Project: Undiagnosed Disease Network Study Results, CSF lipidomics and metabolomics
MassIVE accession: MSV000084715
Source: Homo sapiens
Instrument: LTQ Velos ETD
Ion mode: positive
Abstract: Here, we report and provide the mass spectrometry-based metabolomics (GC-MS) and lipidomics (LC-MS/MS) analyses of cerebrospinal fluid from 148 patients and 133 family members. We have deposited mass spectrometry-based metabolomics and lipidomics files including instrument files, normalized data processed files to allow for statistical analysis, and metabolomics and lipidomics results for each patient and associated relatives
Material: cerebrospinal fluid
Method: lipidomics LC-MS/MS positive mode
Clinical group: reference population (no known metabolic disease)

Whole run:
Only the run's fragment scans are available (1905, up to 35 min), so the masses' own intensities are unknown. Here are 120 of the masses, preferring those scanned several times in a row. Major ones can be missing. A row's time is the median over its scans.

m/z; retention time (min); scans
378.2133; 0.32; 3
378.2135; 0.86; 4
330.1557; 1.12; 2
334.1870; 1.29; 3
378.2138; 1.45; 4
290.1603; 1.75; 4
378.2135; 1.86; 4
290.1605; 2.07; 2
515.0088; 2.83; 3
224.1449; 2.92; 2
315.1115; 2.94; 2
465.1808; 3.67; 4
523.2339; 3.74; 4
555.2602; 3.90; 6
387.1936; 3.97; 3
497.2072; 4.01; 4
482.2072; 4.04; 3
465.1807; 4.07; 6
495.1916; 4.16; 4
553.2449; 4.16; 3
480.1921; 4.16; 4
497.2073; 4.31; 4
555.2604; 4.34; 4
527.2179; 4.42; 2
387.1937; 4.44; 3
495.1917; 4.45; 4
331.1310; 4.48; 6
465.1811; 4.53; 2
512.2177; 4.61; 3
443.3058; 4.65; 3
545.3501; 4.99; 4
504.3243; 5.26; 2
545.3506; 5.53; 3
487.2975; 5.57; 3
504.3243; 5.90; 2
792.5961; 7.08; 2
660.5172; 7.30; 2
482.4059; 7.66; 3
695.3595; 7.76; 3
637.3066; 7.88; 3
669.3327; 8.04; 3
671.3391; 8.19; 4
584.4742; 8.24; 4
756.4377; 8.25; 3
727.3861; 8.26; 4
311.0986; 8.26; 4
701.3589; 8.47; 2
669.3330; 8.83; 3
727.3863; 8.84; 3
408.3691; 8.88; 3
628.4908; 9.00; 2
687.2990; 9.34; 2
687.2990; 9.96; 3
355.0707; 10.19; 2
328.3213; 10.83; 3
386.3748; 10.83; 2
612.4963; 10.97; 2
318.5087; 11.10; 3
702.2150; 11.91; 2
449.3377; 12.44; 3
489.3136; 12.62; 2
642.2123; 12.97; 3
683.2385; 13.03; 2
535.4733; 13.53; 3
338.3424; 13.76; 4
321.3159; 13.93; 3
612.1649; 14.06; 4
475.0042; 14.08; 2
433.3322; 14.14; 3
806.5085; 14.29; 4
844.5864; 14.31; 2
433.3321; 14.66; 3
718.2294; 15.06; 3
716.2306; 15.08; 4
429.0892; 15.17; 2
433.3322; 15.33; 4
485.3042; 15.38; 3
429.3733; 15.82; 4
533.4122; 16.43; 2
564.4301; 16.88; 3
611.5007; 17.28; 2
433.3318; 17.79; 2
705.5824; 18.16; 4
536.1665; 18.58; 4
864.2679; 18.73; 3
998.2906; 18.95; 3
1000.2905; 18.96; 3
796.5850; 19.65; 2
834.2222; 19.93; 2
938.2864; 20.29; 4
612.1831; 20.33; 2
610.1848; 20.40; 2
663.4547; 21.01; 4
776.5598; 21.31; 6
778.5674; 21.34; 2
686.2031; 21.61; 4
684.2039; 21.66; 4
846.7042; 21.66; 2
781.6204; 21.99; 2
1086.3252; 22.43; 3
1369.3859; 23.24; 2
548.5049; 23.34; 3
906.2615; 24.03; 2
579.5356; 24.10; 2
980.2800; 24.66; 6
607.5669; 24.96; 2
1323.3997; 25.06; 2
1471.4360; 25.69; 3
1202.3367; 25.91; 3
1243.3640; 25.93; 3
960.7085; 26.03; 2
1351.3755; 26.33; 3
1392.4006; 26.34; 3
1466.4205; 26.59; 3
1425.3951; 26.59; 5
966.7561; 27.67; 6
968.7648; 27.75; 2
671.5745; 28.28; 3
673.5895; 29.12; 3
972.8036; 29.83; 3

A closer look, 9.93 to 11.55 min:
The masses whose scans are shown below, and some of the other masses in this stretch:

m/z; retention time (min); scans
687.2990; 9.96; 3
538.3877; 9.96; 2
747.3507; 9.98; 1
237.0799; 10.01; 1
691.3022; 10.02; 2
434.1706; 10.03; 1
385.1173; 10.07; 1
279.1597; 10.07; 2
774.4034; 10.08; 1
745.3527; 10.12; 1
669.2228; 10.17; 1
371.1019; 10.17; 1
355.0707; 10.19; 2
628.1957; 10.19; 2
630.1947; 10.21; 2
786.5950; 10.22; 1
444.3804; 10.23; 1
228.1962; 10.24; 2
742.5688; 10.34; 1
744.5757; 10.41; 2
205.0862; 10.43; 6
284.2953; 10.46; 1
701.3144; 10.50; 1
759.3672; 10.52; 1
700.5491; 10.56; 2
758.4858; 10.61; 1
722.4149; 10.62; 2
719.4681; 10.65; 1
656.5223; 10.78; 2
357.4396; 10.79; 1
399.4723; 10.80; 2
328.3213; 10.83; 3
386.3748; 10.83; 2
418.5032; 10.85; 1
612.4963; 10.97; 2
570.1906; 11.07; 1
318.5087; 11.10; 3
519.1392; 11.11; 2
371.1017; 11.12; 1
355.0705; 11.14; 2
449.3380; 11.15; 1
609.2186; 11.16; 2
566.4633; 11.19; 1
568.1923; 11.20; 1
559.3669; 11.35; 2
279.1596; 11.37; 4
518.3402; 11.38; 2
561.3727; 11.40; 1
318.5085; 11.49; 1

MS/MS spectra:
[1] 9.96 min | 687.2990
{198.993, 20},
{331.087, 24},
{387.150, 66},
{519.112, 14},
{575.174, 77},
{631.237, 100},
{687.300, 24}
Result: Formula candidates: C29H52O16P+, score 0.19. Mass differences fit C4H8 to 631.237.

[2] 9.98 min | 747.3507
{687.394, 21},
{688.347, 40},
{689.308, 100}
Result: Formula candidates: C41H56NaO9S+, score 0.19.

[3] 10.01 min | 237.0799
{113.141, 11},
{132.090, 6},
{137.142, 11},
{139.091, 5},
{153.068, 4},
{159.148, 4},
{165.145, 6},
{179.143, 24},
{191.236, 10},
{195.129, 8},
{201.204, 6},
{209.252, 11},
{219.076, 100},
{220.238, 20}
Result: Ion formula probably C12H14ClN2O+. A better scan would help confirm this. Much of the strong signal is not assigned to this ion.

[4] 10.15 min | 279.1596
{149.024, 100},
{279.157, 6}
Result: Likely formula C16H22O4 ([M+H]+, ion C16H23O4+). Class: Benzene and substituted derivatives.
Fragment ions:
  m/z 149.024 C8H5O3+ (loss of C8H18O)
  m/z 279.157 C16H23O4+ (precursor)

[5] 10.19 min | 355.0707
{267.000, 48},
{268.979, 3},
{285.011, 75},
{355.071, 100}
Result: Likely siloxane background ion.

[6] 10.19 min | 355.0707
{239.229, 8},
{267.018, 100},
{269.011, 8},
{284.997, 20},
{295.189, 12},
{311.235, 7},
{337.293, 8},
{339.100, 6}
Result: Likely siloxane background ion. A better scan would help confirm this.

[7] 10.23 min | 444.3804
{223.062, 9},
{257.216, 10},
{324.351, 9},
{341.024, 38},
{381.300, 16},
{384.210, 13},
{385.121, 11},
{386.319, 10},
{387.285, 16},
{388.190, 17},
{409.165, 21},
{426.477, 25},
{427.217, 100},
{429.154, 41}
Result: Likely siloxane background ion. A better scan would help confirm this.

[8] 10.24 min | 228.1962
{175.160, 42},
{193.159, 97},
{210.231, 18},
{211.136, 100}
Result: Ion formula probably C13H26NO2+. Much of the strong signal is not assigned to this ion.

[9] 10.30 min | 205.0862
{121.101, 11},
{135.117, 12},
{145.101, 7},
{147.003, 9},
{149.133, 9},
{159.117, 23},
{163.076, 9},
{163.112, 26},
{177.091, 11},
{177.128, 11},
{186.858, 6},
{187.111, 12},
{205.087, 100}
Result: Ion formula probably C12H13O3+. A better scan would help confirm this.

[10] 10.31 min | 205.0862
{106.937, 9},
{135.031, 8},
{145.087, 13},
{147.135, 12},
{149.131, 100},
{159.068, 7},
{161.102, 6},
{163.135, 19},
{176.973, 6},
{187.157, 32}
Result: Ion formula probably C12H13O3+. A better scan would help confirm this. Much of the strong signal is not assigned to this ion.

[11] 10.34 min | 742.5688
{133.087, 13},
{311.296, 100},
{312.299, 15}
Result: Tentatively CCCCCCCCCCCCCCCCCC(=O)OCCOCCOCCOCCOCCOCCOCCOCCOCCOCCO or a related isomer (C38H76O12, [M+NH4]+). Class: Fatty Acyls.
Fragment ions:
  m/z 133.087 C6H13O3+
  m/z 311.296 C20H39O2+

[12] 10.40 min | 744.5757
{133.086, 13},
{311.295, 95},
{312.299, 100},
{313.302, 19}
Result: Ion formula probably C38H80NO12+. What was isolated is the M+2 isotope of that ion.

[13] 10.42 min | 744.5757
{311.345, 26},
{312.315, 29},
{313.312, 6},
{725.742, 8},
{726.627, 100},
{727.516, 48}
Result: Ion formula probably C38H80NO12+. What was isolated is the M+2 isotope of that ion.

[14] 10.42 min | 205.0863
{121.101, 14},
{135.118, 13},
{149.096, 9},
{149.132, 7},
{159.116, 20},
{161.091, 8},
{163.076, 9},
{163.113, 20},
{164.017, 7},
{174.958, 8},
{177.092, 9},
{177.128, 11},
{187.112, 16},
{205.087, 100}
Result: Ion formula probably C12H13O3+. A better scan would help confirm this.

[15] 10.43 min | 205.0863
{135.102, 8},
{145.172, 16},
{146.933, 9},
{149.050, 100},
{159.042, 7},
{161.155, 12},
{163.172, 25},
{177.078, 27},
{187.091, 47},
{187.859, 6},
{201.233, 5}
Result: Ion formula probably C12H13O3+. A better scan would help confirm this. Much of the strong signal is not assigned to this ion.

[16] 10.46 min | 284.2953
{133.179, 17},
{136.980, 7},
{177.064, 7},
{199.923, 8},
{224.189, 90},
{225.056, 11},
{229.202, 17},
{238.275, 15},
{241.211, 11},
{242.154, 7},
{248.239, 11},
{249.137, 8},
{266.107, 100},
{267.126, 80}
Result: Ion formula probably C18H38NO+.

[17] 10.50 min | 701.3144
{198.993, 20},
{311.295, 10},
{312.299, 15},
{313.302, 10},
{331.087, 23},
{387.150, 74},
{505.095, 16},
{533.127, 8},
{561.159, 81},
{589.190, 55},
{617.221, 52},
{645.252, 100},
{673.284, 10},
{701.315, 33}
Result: Formula candidates: C42H42FN4O5+, score 0.43. Mass differences fit C4H8 to 645.252.

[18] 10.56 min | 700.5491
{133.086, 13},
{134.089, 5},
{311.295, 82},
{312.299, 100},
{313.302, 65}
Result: Ion formula probably C36H76NO11+. What was isolated is the M+2 isotope of that ion.

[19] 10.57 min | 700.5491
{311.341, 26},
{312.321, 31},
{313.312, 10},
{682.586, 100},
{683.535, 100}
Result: Ion formula probably C36H76NO11+. What was isolated is the M+2 isotope of that ion.

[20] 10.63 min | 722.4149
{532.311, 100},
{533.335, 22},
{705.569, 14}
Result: Tentatively Antioxidant TH-1790, Cc1cc(C(C)(C)C)c(O)c(C)c1Cn1c(=O)n(Cc2c(C)cc(C(C)(C)C)c(O)c2C)c(=O)n(Cc2c(C)cc(C(C)(C)C)c(O)c2C)c1=O (C42H57N3O6, [M+Na]+). Class: Benzene and substituted derivatives. A better scan would help confirm this.
Candidates for C42H57N3O6 [M+Na]+, with the chance of each:
  Antioxidant TH-1790, Cc1cc(C(C)(C)C)c(O)c(C)c1Cn1c(=O)n(Cc2c(C)cc(C(C)(C)C)c(O)c2C)c(=O)n(Cc2c(C)cc(C(C)(C)C)c(O)c2C)c1=O 53%
  CCc1cc(Cn2c(=O)n(Cc3cc(CC)c(O)c(C(C)(C)C)c3)c(=O)n(Cc3cc(CC)c(O)c(C(C)(C)C)c3)c2=O)cc(C(C)(C)C)c1O 3%
  CC(C)c1cc(Cn2c(=O)n(Cc3cc(C(C)C)c(O)c(C(C)C)c3)c(=O)n(Cc3cc(C(C)C)c(O)c(C(C)C)c3)c2=O)cc(C(C)C)c1O 3%
  none of these 41%

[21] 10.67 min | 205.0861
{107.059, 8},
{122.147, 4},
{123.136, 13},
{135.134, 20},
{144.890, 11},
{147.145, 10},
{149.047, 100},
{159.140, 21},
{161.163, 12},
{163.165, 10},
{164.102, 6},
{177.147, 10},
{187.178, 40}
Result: Ion formula probably C12H13O3+. A better scan would help confirm this. Much of the strong signal is not assigned to this ion.

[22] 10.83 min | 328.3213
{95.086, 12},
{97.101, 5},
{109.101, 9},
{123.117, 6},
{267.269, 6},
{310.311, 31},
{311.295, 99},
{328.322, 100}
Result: Likely NAE 18:0, CCCCCCCCCCCCCCCCCC(=O)NCCO or a close isomer (C20H41NO2, [M+H]+). Class: Organonitrogen compounds.
Fragment ions:
  m/z 95.086 C7H11+
  m/z 97.101 C7H13+
  m/z 109.101 C8H13+
  m/z 123.117 C9H15+
  m/z 267.269 C18H35O+ (loss of C2H7NO)
  m/z 310.311 C20H40NO+ (loss of H2O)
  m/z 311.295 C20H39O2+ (loss of NH3)
  m/z 328.322 C20H42NO2+ (precursor)

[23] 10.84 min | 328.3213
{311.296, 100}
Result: Composition C20H42NO2+; not identified further. A better scan would help confirm this.
Fragment ions:
  m/z 311.296 C20H39O2+ (loss of NH3)

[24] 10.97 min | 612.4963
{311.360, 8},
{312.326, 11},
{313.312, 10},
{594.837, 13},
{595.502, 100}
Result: Formula candidates: C39H66NO4+, score 0.13.

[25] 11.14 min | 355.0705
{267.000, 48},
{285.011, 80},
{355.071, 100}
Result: Likely siloxane background ion.

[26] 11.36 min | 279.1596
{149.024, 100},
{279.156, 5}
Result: Likely formula C16H22O4 ([M+H]+, ion C16H23O4+). Class: Benzene and substituted derivatives.
Fragment ions:
  m/z 149.024 C8H5O3+ (loss of C8H18O)
  m/z 279.156 C16H23O4+ (precursor)
Candidates for C16H22O4 [M+H]+, with the chance of each:
  Diisobutyl phthalate, CC(C)COC(=O)c1ccccc1C(=O)OCC(C)C 23%
  Octyl hydrogen phthalate, CCCCCCCCOC(=O)c1ccccc1C(=O)O 6%
  Dibutyl phthalate, CCCCOC(=O)c1ccccc1C(=O)OCCCC 5%
  none of these 66%

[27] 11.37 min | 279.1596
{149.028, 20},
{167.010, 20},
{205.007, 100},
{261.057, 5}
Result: Composition C16H23O4+; not identified further. A better scan would help confirm this. Much of the strong signal is not assigned to this ion.

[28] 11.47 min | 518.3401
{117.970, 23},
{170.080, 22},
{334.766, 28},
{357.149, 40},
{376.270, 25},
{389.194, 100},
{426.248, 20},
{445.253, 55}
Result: Ion formula probably C30H49NO4P+. This ion alone may not settle the call.

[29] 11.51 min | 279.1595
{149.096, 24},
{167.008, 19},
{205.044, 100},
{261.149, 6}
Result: Ion formula probably C16H23O4+. Much of the strong signal is not assigned to this ion.

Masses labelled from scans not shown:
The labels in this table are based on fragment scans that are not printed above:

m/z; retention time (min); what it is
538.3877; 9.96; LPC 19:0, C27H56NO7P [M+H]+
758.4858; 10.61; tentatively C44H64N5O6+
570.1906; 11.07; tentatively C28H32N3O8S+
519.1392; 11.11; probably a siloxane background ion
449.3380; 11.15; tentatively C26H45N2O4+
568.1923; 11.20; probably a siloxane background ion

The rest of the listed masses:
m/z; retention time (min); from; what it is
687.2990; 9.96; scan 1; unknown
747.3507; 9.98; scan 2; unknown
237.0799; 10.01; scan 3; tentatively C12H14ClN2O+ (the spectrum may be mixed)
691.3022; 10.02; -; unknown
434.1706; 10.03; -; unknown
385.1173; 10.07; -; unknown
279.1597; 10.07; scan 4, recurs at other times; probably C16H22O4 [M+H]+ (perhaps background, or a peak's tail)
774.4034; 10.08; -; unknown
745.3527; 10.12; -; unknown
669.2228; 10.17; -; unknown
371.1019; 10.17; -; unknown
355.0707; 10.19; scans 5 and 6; probably a siloxane background ion
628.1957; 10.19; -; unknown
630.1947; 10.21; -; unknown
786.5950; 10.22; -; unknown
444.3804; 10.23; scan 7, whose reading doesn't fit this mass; unknown
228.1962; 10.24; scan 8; tentatively C13H26NO2+ (the spectrum may be mixed)
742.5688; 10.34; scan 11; tentatively CCCCCCCCCCCCCCCCCC(=O)OCCOCCOCCOCCOCCOCCOCCOCCOCCOCCO or an isomer, C38H76O12 [M+NH4]+, usually a lab contaminant
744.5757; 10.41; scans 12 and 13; perhaps an isotope peak of C38H80NO12+
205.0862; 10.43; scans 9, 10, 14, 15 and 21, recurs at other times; tentatively C12H13O3+ (perhaps background, or a peak's tail)
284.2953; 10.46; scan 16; tentatively C18H38NO+
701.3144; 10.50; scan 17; unknown
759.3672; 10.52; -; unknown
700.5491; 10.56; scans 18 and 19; perhaps an isotope peak of C36H76NO11+
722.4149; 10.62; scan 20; tentatively Antioxidant TH-1790, C42H57N3O6 [M+Na]+, usually a lab contaminant
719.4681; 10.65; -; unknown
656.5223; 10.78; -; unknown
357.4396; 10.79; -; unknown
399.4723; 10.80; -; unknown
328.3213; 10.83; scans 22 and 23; likely NAE 18:0 or an isomer, C20H41NO2 [M+H]+
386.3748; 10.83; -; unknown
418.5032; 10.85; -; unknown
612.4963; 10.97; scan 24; unknown
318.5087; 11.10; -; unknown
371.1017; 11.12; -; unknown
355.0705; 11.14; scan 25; probably a siloxane background ion
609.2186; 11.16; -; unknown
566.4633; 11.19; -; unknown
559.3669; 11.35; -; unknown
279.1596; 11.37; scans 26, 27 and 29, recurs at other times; probably C16H22O4 [M+H]+ (perhaps background, or a peak's tail)
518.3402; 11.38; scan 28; tentatively C30H49NO4P+
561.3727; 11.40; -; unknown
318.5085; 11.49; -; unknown